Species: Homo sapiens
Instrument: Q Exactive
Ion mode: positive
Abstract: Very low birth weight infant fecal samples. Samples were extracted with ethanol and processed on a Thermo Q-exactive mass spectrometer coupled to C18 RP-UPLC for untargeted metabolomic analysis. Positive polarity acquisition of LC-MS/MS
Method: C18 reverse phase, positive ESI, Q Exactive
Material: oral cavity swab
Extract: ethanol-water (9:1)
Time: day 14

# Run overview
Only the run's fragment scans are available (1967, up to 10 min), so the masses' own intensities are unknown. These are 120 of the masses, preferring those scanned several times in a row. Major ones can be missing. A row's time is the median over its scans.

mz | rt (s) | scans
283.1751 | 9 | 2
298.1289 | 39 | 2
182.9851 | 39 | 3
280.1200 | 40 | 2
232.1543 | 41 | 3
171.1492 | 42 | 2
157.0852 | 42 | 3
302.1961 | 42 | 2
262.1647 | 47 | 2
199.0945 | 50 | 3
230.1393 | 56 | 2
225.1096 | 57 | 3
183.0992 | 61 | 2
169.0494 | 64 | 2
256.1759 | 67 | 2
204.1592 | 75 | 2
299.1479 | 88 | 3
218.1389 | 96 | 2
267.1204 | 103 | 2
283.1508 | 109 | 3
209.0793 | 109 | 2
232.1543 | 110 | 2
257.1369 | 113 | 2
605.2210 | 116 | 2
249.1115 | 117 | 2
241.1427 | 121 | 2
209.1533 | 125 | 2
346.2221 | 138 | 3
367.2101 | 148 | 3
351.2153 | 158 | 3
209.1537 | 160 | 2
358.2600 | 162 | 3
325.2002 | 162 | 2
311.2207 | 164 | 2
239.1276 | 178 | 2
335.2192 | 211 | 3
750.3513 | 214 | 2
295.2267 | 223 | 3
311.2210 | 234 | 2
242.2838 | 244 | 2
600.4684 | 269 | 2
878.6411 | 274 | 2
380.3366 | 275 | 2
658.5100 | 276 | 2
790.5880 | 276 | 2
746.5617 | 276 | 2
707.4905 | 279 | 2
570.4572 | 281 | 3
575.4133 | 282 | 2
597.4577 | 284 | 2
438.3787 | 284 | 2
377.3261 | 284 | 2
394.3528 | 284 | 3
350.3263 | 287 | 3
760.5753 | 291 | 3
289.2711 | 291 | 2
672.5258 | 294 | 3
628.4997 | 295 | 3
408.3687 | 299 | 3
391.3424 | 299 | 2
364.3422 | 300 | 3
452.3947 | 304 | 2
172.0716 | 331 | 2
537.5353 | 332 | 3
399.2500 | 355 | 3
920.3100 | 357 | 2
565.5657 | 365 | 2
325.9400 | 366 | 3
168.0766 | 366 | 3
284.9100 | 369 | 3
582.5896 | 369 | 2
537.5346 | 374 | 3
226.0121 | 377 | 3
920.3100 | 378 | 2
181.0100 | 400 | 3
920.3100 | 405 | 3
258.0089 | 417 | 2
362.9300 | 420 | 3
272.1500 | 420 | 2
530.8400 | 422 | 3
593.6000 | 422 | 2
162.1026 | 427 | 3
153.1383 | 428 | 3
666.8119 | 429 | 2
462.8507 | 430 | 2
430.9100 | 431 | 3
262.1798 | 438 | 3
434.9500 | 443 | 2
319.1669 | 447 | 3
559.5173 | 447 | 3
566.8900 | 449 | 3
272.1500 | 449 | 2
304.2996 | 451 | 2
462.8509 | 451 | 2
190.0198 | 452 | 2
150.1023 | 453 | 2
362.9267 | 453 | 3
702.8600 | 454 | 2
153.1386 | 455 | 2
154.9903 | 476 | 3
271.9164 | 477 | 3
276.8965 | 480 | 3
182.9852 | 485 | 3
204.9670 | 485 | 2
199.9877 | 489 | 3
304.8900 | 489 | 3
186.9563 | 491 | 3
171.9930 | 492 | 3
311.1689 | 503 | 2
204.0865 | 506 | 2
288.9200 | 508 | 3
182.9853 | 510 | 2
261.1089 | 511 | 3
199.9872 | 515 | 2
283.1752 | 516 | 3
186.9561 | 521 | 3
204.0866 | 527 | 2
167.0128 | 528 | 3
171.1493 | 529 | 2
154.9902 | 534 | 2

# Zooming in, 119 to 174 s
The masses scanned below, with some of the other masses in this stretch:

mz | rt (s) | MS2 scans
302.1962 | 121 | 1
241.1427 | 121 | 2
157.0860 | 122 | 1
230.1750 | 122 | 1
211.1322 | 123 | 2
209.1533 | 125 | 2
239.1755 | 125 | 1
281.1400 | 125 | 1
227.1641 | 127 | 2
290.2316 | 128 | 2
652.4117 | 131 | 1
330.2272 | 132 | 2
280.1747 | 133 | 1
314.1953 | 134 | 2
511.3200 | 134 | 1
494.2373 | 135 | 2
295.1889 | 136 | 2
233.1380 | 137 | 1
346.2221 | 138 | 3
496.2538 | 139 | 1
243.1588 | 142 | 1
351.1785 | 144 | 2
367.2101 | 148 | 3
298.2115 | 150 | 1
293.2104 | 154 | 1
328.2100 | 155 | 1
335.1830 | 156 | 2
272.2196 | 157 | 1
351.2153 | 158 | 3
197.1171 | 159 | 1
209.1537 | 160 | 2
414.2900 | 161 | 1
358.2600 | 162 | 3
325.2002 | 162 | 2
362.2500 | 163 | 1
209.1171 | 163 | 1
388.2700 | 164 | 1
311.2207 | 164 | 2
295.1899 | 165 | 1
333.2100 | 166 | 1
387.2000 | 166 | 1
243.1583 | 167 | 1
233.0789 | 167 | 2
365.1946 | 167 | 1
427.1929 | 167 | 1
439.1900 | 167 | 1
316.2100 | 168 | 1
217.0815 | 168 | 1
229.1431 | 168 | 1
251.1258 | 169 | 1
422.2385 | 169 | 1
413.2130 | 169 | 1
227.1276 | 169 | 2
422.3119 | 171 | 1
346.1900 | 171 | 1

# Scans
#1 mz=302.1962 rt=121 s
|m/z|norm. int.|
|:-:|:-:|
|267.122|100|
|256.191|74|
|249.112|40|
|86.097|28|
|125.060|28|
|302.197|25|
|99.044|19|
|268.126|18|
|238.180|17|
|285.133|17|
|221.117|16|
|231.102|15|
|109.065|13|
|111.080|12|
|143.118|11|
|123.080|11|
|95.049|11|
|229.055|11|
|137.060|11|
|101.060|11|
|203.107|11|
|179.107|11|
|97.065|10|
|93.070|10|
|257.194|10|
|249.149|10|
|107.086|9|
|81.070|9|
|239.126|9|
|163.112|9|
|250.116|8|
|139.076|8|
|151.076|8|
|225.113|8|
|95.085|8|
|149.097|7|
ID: Tentative composition C15H28NO5+. (p = 0.53).
Peak formulas, by exact mass: 81.070 = C6H9+ | 86.097 = C5H12N+ | 93.070 = C7H9+ | 95.049 = C6H7O+ | 95.085 = C7H11+ | 97.065 = C6H9O+ | 99.044 = C5H7O2+ | 101.060 = C5H9O2+ | 107.086 = C8H11+ | 109.065 = C7H9O+ | 111.080 = C7H11O+ | 123.080 = C8H11O+ | 125.060 = C7H9O2+ | 137.060 = C8H9O2+ | 139.076 = C8H11O2+ | 149.097 = C10H13O+ | 151.076 = C9H11O2+ | 163.112 = C11H15O+ | 203.107 = C13H15O2+ | 221.117 = C13H17O3+ | 225.113 = C12H17O4+ | 238.180 = C14H24NO2+ loss of CH2O2 + H2O | 239.126 = C13H19O4+ | 249.149 = C15H21O3+ loss of 2 H2O + NH3 | 256.191 = C14H26NO3+ loss of CH2O2 | 302.197 = precursor
Structure candidates for C15H27NO5 [M+H]+, most likely first: 11% 9-[[(1S)-1-carboxy-3-methylbutyl]amino]-9-oxononanoic acid, CC(C)CC(NC(=O)CCCCCCCC(=O)O)C(=O)O (in silico) | 89% none of these

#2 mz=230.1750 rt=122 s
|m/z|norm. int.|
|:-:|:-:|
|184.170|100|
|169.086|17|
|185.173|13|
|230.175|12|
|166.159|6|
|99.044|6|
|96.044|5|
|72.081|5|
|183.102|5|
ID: Likely formula C12H23NO3 ([M+H]+, ion C12H24NO3+). (p = 0.86). Likely class: Carboxylic acids and derivatives.
Peak formulas, by exact mass: 72.081 = C4H10N+ | 96.044 = C5H6NO+ | 99.044 = C5H7O2+ | 166.159 = C11H20N+ loss of CH2O2 + H2O | 184.170 = C11H22NO+ loss of CH2O2 | 230.175 = precursor

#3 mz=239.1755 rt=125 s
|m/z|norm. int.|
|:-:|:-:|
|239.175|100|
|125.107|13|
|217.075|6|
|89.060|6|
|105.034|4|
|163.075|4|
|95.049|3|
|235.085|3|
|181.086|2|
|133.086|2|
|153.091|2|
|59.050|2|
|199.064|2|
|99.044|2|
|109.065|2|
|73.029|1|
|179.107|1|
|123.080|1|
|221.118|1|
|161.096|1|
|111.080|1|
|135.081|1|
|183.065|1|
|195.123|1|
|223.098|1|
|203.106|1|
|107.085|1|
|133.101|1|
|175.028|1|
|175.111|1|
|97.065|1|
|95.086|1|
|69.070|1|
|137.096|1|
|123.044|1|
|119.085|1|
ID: Ion formula C13H23N2O2+; adduct and structure open. This scan alone may not settle the call. (p = 0.94).
Peak formulas, by exact mass: 59.050 = C3H7O+ | 69.070 = C5H9+ | 73.029 = C3H5O2+ | 95.049 = C6H7O+ | 95.086 = C7H11+ | 97.065 = C6H9O+ | 99.044 = C5H7O2+ | 105.034 = C7H5O+ | 107.085 = C8H11+ | 109.065 = C7H9O+ | 111.080 = C7H11O+ | 119.085 = C9H11+ | 123.044 = C7H7O2+ | 123.080 = C8H11O+ | 125.107 = C7H13N2+ | 133.101 = C10H13+ | 135.081 = C9H11O+ | 137.096 = C9H13O+ | 153.091 = C9H13O2+ loss of C4H10N2 | 161.096 = C11H13O+ | 175.111 = C12H15O+ | 179.107 = C11H15O2+ loss of C2H8N2 | 239.175 = precursor

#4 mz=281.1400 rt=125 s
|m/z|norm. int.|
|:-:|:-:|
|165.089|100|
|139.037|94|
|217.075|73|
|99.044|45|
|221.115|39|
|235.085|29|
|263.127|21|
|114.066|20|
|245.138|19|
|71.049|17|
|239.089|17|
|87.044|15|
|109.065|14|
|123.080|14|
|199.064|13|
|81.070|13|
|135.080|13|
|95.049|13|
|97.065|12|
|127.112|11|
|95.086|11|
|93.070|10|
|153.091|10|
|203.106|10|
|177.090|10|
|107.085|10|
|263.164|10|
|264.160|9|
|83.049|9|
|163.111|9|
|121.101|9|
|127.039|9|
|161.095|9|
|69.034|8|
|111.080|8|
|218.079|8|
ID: Small ions: 121.101 C9H13+, 107.085 C8H11+, 95.086 C7H11+, 93.070 C7H9+, 87.044 C4H7O2+, 81.070 C6H9+.

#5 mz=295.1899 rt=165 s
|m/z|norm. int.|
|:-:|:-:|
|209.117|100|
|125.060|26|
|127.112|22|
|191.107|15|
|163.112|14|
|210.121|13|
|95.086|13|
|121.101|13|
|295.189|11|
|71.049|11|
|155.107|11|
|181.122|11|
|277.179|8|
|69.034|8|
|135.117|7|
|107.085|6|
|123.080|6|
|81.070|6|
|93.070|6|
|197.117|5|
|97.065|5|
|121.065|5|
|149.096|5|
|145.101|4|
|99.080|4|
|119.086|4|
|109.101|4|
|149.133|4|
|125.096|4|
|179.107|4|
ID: Likely formula C17H26O4 ([M+H]+, ion C17H27O4+). (p = 0.87).
Peak formulas, by exact mass: 69.034 = C4H5O+ | 71.049 = C4H7O+ | 81.070 = C6H9+ | 93.070 = C7H9+ | 95.086 = C7H11+ | 97.065 = C6H9O+ | 99.080 = C6H11O+ | 107.085 = C8H11+ | 109.101 = C8H13+ | 119.086 = C9H11+ | 121.065 = C8H9O+ | 121.101 = C9H13+ | 123.080 = C8H11O+ | 125.060 = C7H9O2+ | 125.096 = C8H13O+ | 127.112 = C8H15O+ | 135.117 = C10H15+ | 145.101 = C11H13+ | 149.096 = C10H13O+ | 149.133 = C11H17+ | 155.107 = C9H15O2+ | 163.112 = C11H15O+ | 179.107 = C11H15O2+ | 181.122 = C11H17O2+ | 191.107 = C12H15O2+ | 197.117 = C11H17O3+ loss of C6H10O | 209.117 = C12H17O3+ loss of C5H10O | 277.179 = C17H25O3+ loss of H2O | 295.189 = precursor

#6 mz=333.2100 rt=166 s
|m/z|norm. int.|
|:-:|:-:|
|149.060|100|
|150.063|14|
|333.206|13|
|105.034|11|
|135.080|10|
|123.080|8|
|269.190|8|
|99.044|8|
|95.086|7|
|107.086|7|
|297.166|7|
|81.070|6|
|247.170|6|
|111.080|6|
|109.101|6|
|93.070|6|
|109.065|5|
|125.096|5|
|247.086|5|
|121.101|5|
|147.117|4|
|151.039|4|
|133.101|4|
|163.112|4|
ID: Small ions: 109.101 C8H13+, 107.086 C8H11+, 95.086 C7H11+, 93.070 C7H9+, 81.070 C6H9+. Ranked ion formulas (unconfirmed): C17H33O4S+ 0.18.

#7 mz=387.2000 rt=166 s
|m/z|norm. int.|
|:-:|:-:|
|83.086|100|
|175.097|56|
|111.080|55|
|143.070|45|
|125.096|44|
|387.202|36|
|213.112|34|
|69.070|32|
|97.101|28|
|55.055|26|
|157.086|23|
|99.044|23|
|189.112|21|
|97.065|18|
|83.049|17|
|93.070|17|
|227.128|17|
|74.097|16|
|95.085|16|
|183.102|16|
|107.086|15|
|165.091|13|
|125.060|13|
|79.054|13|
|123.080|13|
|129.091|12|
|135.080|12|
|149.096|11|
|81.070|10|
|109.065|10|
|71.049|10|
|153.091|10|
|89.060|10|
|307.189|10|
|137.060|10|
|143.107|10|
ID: Likely formula C19H30O8 ([M+H]+, ion C19H31O8+). This scan alone may not settle the call. (p = 0.70).
Peak formulas, by exact mass: 55.055 = C4H7+ | 69.070 = C5H9+ | 71.049 = C4H7O+ | 79.054 = C6H7+ | 81.070 = C6H9+ | 83.049 = C5H7O+ | 83.086 = C6H11+ | 89.060 = C4H9O2+ | 93.070 = C7H9+ | 95.085 = C7H11+ | 97.065 = C6H9O+ | 97.101 = C7H13+ | 99.044 = C5H7O2+ | 107.086 = C8H11+ | 109.065 = C7H9O+ | 111.080 = C7H11O+ | 123.080 = C8H11O+ | 125.060 = C7H9O2+ | 125.096 = C8H13O+ | 129.091 = C7H13O2+ | 135.080 = C9H11O+ | 137.060 = C8H9O2+ | 143.070 = C7H11O3+ | 143.107 = C8H15O2+ | 149.096 = C10H13O+ | 153.091 = C9H13O2+ | 157.086 = C8H13O3+ | 165.091 = C10H13O2+ | 175.097 = C8H15O4+ | 183.102 = C10H15O3+ | 189.112 = C9H17O4+ | 213.112 = C11H17O4+ | 227.128 = C12H19O4+ | 307.189 = C18H27O4+ loss of CH4O4 | 387.202 = precursor

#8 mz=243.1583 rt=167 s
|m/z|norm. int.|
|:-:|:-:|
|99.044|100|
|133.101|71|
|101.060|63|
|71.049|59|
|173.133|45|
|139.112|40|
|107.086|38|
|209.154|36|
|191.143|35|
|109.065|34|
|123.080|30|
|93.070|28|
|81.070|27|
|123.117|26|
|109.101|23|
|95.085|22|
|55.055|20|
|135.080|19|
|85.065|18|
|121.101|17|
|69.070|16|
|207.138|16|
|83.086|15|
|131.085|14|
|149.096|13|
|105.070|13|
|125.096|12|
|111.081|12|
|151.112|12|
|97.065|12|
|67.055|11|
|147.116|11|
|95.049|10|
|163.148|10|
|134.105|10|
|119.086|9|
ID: Likely formula C13H22O4 ([M+H]+, ion C13H23O4+). (p = 0.89).
Peak formulas, by exact mass: 55.055 = C4H7+ | 67.055 = C5H7+ | 69.070 = C5H9+ | 71.049 = C4H7O+ | 81.070 = C6H9+ | 83.086 = C6H11+ | 85.065 = C5H9O+ | 93.070 = C7H9+ | 95.049 = C6H7O+ | 95.085 = C7H11+ | 97.065 = C6H9O+ | 99.044 = C5H7O2+ | 101.060 = C5H9O2+ | 105.070 = C8H9+ | 107.086 = C8H11+ | 109.065 = C7H9O+ | 109.101 = C8H13+ | 111.081 = C7H11O+ | 119.086 = C9H11+ | 121.101 = C9H13+ | 123.080 = C8H11O+ | 123.117 = C9H15+ | 125.096 = C8H13O+ | 131.085 = C10H11+ | 133.101 = C10H13+ | 139.112 = C9H15O+ | 147.116 = C11H15+ | 149.096 = C10H13O+ | 151.112 = C10H15O+ loss of C3H8O3 | 163.148 = C12H19+ loss of CH4O4 | 207.138 = C13H19O2+ loss of 2 H2O

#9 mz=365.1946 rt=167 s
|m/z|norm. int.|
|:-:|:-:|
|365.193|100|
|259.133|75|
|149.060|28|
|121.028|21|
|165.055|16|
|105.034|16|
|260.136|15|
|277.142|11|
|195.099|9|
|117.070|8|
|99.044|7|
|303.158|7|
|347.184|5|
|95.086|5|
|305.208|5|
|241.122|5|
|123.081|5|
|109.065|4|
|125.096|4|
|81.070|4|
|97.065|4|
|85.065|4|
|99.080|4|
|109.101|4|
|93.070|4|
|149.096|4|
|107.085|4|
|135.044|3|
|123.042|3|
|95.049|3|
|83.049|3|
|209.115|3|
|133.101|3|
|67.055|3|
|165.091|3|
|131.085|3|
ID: Tentative composition C20H29O6+. This scan alone may not settle the call. (p = 0.82).
Peak formulas, by exact mass: 67.055 = C5H7+ | 81.070 = C6H9+ | 83.049 = C5H7O+ | 85.065 = C5H9O+ | 93.070 = C7H9+ | 95.049 = C6H7O+ | 95.086 = C7H11+ | 97.065 = C6H9O+ | 99.044 = C5H7O2+ | 99.080 = C6H11O+ | 105.034 = C7H5O+ | 107.085 = C8H11+ | 109.065 = C7H9O+ | 109.101 = C8H13+ | 117.070 = C9H9+ | 121.028 = C7H5O2+ | 123.081 = C8H11O+ | 125.096 = C8H13O+ | 131.085 = C10H11+ | 133.101 = C10H13+ | 135.044 = C8H7O2+ | 149.060 = C9H9O2+ | 149.096 = C10H13O+ | 165.055 = C9H9O3+ | 165.091 = C10H13O2+ | 259.133 = C16H19O3+ | 277.142 = C16H21O4+ loss of C4H8O2 | 303.158 = C18H23O4+ loss of C2H6O2 | 347.184 = C20H27O5+ loss of H2O | 365.193 = precursor

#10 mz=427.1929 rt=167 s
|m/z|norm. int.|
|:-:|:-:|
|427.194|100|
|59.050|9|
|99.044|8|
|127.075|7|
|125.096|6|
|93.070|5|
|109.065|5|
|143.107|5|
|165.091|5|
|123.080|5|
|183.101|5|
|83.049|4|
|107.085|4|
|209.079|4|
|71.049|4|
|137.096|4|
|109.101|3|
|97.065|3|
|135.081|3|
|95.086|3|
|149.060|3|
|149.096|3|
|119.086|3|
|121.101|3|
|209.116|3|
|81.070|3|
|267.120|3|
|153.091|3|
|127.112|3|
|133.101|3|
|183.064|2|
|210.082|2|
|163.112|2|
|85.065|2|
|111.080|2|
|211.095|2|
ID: Tentative composition C19H32NaO9+. This ion alone may not settle the call. (p = 0.58).
Peak formulas, by exact mass: 59.050 = C3H7O+ | 71.049 = C4H7O+ | 81.070 = C6H9+ | 83.049 = C5H7O+ | 85.065 = C5H9O+ | 93.070 = C7H9+ | 95.086 = C7H11+ | 97.065 = C6H9O+ | 99.044 = C5H7O2+ | 107.085 = C8H11+ | 109.065 = C7H9O+ | 109.101 = C8H13+ | 111.080 = C7H11O+ | 119.086 = C9H11+ | 121.101 = C9H13+ | 123.080 = C8H11O+ | 125.096 = C8H13O+ | 127.075 = C7H11O2+ | 127.112 = C8H15O+ | 133.101 = C10H13+ | 135.081 = C9H11O+ | 137.096 = C9H13O+ | 143.107 = C8H15O2+ | 149.060 = C9H9O2+ | 149.096 = C10H13O+ | 153.091 = C9H13O2+ | 163.112 = C11H15O+ | 165.091 = C10H13O2+ | 183.064 = C7H12NaO4+ | 183.101 = C10H15O3+ | 209.079 = C9H14NaO4+ | 209.116 = C12H17O3+ | 211.095 = C9H16NaO4+ | 267.120 = C12H20NaO5+ | 427.194 = precursor

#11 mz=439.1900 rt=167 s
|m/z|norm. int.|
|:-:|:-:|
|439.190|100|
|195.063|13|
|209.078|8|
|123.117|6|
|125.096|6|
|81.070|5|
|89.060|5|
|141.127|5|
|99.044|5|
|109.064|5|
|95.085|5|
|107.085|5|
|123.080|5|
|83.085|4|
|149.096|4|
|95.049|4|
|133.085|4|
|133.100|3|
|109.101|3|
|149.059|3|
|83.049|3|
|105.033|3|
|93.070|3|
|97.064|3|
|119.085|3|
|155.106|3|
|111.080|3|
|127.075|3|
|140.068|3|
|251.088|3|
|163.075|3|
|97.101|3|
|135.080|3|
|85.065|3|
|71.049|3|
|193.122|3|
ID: Small ions: 123.117 C9H15+, 109.101 C8H13+, 107.085 C8H11+, 97.101 C7H13+, 95.085 C7H11+, 93.070 C7H9+, 89.060 C4H9O2+, 83.085 C6H11+, 81.070 C6H9+.

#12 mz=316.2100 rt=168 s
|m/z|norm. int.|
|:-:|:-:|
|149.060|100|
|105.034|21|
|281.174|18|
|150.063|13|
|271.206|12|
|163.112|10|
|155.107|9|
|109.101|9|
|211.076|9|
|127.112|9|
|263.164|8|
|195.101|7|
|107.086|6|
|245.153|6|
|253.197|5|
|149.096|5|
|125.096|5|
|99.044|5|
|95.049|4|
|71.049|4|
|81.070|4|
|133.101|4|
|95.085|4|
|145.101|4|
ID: Likely formula C16H26O5 ([M+NH4]+, ion C16H30NO5+). (p = 0.76).
Peak formulas, by exact mass: 71.049 = C4H7O+ | 81.070 = C6H9+ | 95.049 = C6H7O+ | 95.085 = C7H11+ | 99.044 = C5H7O2+ | 105.034 = C7H5O+ | 107.086 = C8H11+ | 109.101 = C8H13+ | 125.096 = C8H13O+ | 127.112 = C8H15O+ | 133.101 = C10H13+ | 145.101 = C11H13+ | 149.060 = C9H9O2+ | 149.096 = C10H13O+ | 155.107 = C9H15O2+ | 163.112 = C11H15O+ | 245.153 = C16H21O2+ | 263.164 = C16H23O3+ loss of 2 H2O + NH3 | 281.174 = C16H25O4+ loss of H2O + NH3

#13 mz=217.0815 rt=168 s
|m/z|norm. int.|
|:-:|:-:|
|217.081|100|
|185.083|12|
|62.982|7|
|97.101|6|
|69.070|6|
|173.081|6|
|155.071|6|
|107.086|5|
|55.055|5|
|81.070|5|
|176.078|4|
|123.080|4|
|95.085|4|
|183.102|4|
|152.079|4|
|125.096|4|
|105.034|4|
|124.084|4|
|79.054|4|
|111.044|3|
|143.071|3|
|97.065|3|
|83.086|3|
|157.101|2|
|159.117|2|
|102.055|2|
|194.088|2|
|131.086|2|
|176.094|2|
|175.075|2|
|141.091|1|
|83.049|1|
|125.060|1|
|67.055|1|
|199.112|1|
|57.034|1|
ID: Tentative composition C8H13N2O5+. The call may need more than this one scan.

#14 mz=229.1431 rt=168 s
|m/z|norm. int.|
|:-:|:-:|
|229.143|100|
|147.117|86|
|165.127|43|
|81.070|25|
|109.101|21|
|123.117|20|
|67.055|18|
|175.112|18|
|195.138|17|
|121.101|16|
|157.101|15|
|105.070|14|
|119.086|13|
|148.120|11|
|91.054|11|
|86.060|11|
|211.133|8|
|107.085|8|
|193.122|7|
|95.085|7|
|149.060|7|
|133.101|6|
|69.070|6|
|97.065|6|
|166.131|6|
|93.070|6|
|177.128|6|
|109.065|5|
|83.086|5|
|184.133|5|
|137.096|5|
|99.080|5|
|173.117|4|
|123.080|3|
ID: Tentatively the lipid FA 12:2;O2 (C12H20O4, [M+H]+). (p = 0.68).
Peak formulas, by exact mass: 67.055 = C5H7+ | 69.070 = C5H9+ | 81.070 = C6H9+ | 83.086 = C6H11+ | 91.054 = C7H7+ | 93.070 = C7H9+ | 95.085 = C7H11+ | 97.065 = C6H9O+ | 99.080 = C6H11O+ | 105.070 = C8H9+ | 107.085 = C8H11+ | 109.065 = C7H9O+ | 109.101 = C8H13+ | 119.086 = C9H11+ | 121.101 = C9H13+ | 123.080 = C8H11O+ | 123.117 = C9H15+ | 133.101 = C10H13+ | 137.096 = C9H13O+ loss of C3H8O3 | 147.117 = C11H15+ | 149.060 = C9H9O2+ | 157.101 = C12H13+ | 165.127 = C11H17O+ loss of CH2O2 + H2O | 173.117 = C9H17O3+ loss of C3H4O | 175.112 = C12H15O+ loss of 3 H2O | 193.122 = C12H17O2+ loss of 2 H2O | 211.133 = C12H19O3+ loss of H2O | 229.143 = precursor

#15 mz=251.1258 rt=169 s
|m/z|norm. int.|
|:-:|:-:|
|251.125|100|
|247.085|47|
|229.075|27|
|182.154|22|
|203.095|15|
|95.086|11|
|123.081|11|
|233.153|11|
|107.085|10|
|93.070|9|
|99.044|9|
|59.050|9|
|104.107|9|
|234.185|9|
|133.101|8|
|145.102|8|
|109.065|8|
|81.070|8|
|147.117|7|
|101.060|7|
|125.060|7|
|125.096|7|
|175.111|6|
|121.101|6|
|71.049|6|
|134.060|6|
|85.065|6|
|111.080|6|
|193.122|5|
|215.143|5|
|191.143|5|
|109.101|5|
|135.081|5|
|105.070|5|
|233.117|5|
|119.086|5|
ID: Appears at about the same time as scan 14, and the two masses fit one molecule, C12H20O4, as [M+H]+ there and [M+Na]+ here. The ion is then C12H20NaO4+.
Peak formulas, by exact mass: 59.050 = C3H7O+ | 71.049 = C4H7O+ | 81.070 = C6H9+ | 85.065 = C5H9O+ | 93.070 = C7H9+ | 95.086 = C7H11+ | 99.044 = C5H7O2+ | 101.060 = C5H9O2+ | 105.070 = C8H9+ | 107.085 = C8H11+ | 109.065 = C7H9O+ | 109.101 = C8H13+ | 111.080 = C7H11O+ | 119.086 = C9H11+ | 121.101 = C9H13+ | 123.081 = C8H11O+ | 125.060 = C7H9O2+ | 125.096 = C8H13O+ | 133.101 = C10H13+ | 135.081 = C9H11O+ | 145.102 = C11H13+ | 147.117 = C11H15+ | 175.111 = C12H15O+ | 193.122 = C12H17O2+ | 251.125 = precursor

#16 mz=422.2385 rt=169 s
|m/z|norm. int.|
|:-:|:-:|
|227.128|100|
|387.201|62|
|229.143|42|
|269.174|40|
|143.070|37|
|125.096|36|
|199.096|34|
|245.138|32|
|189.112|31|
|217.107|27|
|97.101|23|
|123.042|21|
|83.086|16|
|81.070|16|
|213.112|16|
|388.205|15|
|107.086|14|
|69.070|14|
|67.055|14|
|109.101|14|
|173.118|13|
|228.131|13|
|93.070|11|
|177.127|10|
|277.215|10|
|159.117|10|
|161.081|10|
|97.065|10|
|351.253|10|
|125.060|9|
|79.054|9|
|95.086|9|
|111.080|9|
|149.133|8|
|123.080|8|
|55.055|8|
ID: Tentative composition C19H36NO9+.
Peak formulas, by exact mass: 55.055 = C4H7+ | 67.055 = C5H7+ | 69.070 = C5H9+ | 79.054 = C6H7+ | 81.070 = C6H9+ | 83.086 = C6H11+ | 93.070 = C7H9+ | 95.086 = C7H11+ | 97.065 = C6H9O+ | 97.101 = C7H13+ | 107.086 = C8H11+ | 109.101 = C8H13+ | 111.080 = C7H11O+ | 123.080 = C8H11O+ | 125.060 = C7H9O2+ | 125.096 = C8H13O+ | 143.070 = C7H11O3+ | 149.133 = C11H17+ | 159.117 = C12H15+ | 161.081 = C7H13O4+ | 173.118 = C9H17O3+ | 177.127 = C12H17O+ | 189.112 = C9H17O4+ | 199.096 = C10H15O4+ | 213.112 = C11H17O4+ | 217.107 = C10H17O5+ | 227.128 = C12H19O4+ | 229.143 = C12H21O4+ | 245.138 = C12H21O5+ | 269.174 = C15H25O4+ | 277.215 = C18H29O2+ | 387.201 = C19H31O8+ loss of H2O + NH3

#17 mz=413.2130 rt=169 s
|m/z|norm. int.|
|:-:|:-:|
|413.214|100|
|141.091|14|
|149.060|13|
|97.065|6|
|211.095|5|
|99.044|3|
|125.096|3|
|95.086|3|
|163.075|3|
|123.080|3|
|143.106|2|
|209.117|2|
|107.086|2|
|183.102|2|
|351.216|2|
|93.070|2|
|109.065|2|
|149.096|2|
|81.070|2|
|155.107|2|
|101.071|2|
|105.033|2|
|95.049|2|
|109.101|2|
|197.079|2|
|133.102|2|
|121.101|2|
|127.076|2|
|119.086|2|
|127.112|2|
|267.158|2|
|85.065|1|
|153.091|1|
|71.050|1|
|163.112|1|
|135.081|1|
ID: Likely formula C19H34O8 ([M+Na]+, ion C19H34NaO8+). This scan alone may not settle the call. (p = 0.75).
Peak formulas, by exact mass: 71.050 = C4H7O+ | 81.070 = C6H9+ | 85.065 = C5H9O+ | 93.070 = C7H9+ | 95.049 = C6H7O+ | 95.086 = C7H11+ | 97.065 = C6H9O+ | 99.044 = C5H7O2+ | 105.033 = C7H5O+ | 107.086 = C8H11+ | 109.065 = C7H9O+ | 109.101 = C8H13+ | 119.086 = C9H11+ | 121.101 = C9H13+ | 123.080 = C8H11O+ | 125.096 = C8H13O+ | 127.076 = C7H11O2+ | 127.112 = C8H15O+ | 133.102 = C10H13+ | 135.081 = C9H11O+ | 141.091 = C8H13O2+ | 143.106 = C8H15O2+ | 149.060 = C9H9O2+ | 149.096 = C10H13O+ | 153.091 = C9H13O2+ | 155.107 = C9H15O2+ | 163.075 = C10H11O2+ | 163.112 = C11H15O+ | 183.102 = C10H15O3+ | 197.079 = C8H14NaO4+ | 209.117 = C12H17O3+ | 351.216 = C18H32NaO5+ loss of CH2O3 | 413.214 = precursor

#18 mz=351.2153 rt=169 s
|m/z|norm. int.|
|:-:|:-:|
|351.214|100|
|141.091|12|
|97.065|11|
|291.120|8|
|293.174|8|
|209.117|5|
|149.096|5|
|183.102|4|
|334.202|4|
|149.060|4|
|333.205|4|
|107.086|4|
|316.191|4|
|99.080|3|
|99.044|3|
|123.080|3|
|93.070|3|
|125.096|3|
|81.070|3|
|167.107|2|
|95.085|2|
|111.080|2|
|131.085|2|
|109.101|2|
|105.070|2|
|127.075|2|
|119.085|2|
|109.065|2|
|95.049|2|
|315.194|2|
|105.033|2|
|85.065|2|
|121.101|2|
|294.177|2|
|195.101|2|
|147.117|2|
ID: Likely formula C20H30O5 ([M+H]+, ion C20H31O5+). This scan alone may not settle the call. (p = 0.77).
Peak formulas, by exact mass: 81.070 = C6H9+ | 85.065 = C5H9O+ | 93.070 = C7H9+ | 95.049 = C6H7O+ | 95.085 = C7H11+ | 97.065 = C6H9O+ | 99.044 = C5H7O2+ | 99.080 = C6H11O+ | 105.033 = C7H5O+ | 105.070 = C8H9+ | 107.086 = C8H11+ | 109.065 = C7H9O+ | 109.101 = C8H13+ | 111.080 = C7H11O+ | 119.085 = C9H11+ | 121.101 = C9H13+ | 123.080 = C8H11O+ | 125.096 = C8H13O+ | 127.075 = C7H11O2+ | 131.085 = C10H11+ | 141.091 = C8H13O2+ | 147.117 = C11H15+ | 149.060 = C9H9O2+ | 149.096 = C10H13O+ | 167.107 = C10H15O2+ | 183.102 = C10H15O3+ | 195.101 = C11H15O3+ | 209.117 = C12H17O3+ | 293.174 = C17H25O4+ loss of C3H6O | 315.194 = C20H27O3+ loss of 2 H2O | 333.205 = C20H29O4+ loss of H2O | 351.214 = precursor

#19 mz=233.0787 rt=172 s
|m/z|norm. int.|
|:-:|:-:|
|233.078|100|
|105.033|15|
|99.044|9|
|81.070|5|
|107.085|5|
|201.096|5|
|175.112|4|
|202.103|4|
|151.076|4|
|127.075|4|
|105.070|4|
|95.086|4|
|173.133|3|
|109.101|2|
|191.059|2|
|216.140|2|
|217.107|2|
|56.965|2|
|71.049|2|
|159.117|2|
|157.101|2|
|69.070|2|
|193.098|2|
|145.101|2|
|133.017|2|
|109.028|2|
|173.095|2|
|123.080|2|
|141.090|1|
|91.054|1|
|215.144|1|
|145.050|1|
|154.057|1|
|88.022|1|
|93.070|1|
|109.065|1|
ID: Tentative composition C11H14NaO4+. (p = 0.60).
Peak formulas, by exact mass: 69.070 = C5H9+ | 71.049 = C4H7O+ | 81.070 = C6H9+ | 91.054 = C7H7+ | 93.070 = C7H9+ | 95.086 = C7H11+ | 99.044 = C5H7O2+ | 105.033 = C7H5O+ | 105.070 = C8H9+ | 107.085 = C8H11+ | 109.028 = C6H5O2+ | 109.065 = C7H9O+ | 109.101 = C8H13+ | 123.080 = C8H11O+ | 127.075 = C7H11O2+ | 141.090 = C8H13O2+ loss of C3HNaO2 | 145.050 = C6H9O4+ loss of C5H5Na | 151.076 = C9H11O2+ loss of C2H3NaO2 | 233.078 = precursor

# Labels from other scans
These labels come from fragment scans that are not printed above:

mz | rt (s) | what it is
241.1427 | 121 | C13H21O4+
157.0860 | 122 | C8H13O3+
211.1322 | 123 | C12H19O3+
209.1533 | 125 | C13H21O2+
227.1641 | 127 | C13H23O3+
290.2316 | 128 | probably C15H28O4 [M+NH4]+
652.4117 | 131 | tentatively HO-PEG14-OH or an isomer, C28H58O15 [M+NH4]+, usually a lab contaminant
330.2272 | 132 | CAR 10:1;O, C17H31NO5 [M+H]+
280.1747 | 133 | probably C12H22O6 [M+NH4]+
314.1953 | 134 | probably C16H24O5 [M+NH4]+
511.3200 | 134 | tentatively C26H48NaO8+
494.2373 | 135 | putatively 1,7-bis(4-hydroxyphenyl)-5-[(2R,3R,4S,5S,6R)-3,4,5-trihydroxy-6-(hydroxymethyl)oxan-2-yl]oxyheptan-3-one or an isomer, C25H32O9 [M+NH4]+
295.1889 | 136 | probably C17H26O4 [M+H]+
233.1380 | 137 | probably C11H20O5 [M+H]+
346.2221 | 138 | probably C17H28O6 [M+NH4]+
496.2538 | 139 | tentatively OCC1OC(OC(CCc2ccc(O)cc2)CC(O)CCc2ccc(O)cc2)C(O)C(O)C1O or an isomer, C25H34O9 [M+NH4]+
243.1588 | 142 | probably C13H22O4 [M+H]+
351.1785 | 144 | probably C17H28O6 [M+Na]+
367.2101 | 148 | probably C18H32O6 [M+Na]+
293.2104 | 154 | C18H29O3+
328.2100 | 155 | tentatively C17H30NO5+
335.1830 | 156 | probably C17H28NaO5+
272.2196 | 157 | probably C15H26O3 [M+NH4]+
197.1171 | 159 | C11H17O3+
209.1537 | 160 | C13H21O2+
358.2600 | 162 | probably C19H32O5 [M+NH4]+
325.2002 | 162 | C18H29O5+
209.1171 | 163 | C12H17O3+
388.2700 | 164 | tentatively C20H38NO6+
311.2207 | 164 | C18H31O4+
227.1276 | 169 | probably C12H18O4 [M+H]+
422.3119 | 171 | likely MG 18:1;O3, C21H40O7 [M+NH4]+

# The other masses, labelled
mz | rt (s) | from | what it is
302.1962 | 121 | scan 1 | tentatively C15H28NO5+
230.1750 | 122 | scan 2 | probably C12H23NO3 [M+H]+
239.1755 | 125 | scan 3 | probably C13H23N2O2+
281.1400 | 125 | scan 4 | unlabelled
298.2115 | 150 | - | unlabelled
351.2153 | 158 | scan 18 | probably C20H30O5 [M+H]+
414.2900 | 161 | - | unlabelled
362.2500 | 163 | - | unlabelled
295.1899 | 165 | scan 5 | probably C17H26O4 [M+H]+
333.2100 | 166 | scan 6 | unlabelled
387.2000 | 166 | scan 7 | probably C19H30O8 [M+H]+
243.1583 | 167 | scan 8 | probably C13H22O4 [M+H]+
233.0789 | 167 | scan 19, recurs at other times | tentatively C11H14NaO4+ (perhaps background, or a peak's tail)
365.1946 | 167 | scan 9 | tentatively C20H29O6+
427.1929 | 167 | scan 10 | tentatively C19H32NaO9+
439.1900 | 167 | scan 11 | unlabelled
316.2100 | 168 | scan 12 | probably C16H26O5 [M+NH4]+
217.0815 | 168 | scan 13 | tentatively C8H13N2O5+
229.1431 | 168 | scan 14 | tentatively FA 12:2;O2, C12H20O4 [M+H]+
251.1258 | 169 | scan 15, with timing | probably [M+Na]+ of the molecule that gives 229.1431 (tentatively FA 12:2;O2)
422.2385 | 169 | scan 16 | tentatively C19H36NO9+
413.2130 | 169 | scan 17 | probably C19H34O8 [M+Na]+
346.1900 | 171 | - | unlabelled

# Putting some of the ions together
- At 168 s, 2 masses probably come from one molecule, tentatively FA 12:2;O2 (C12H20O4): 229.1431 [M+H]+ and 251.1258 [M+Na]+.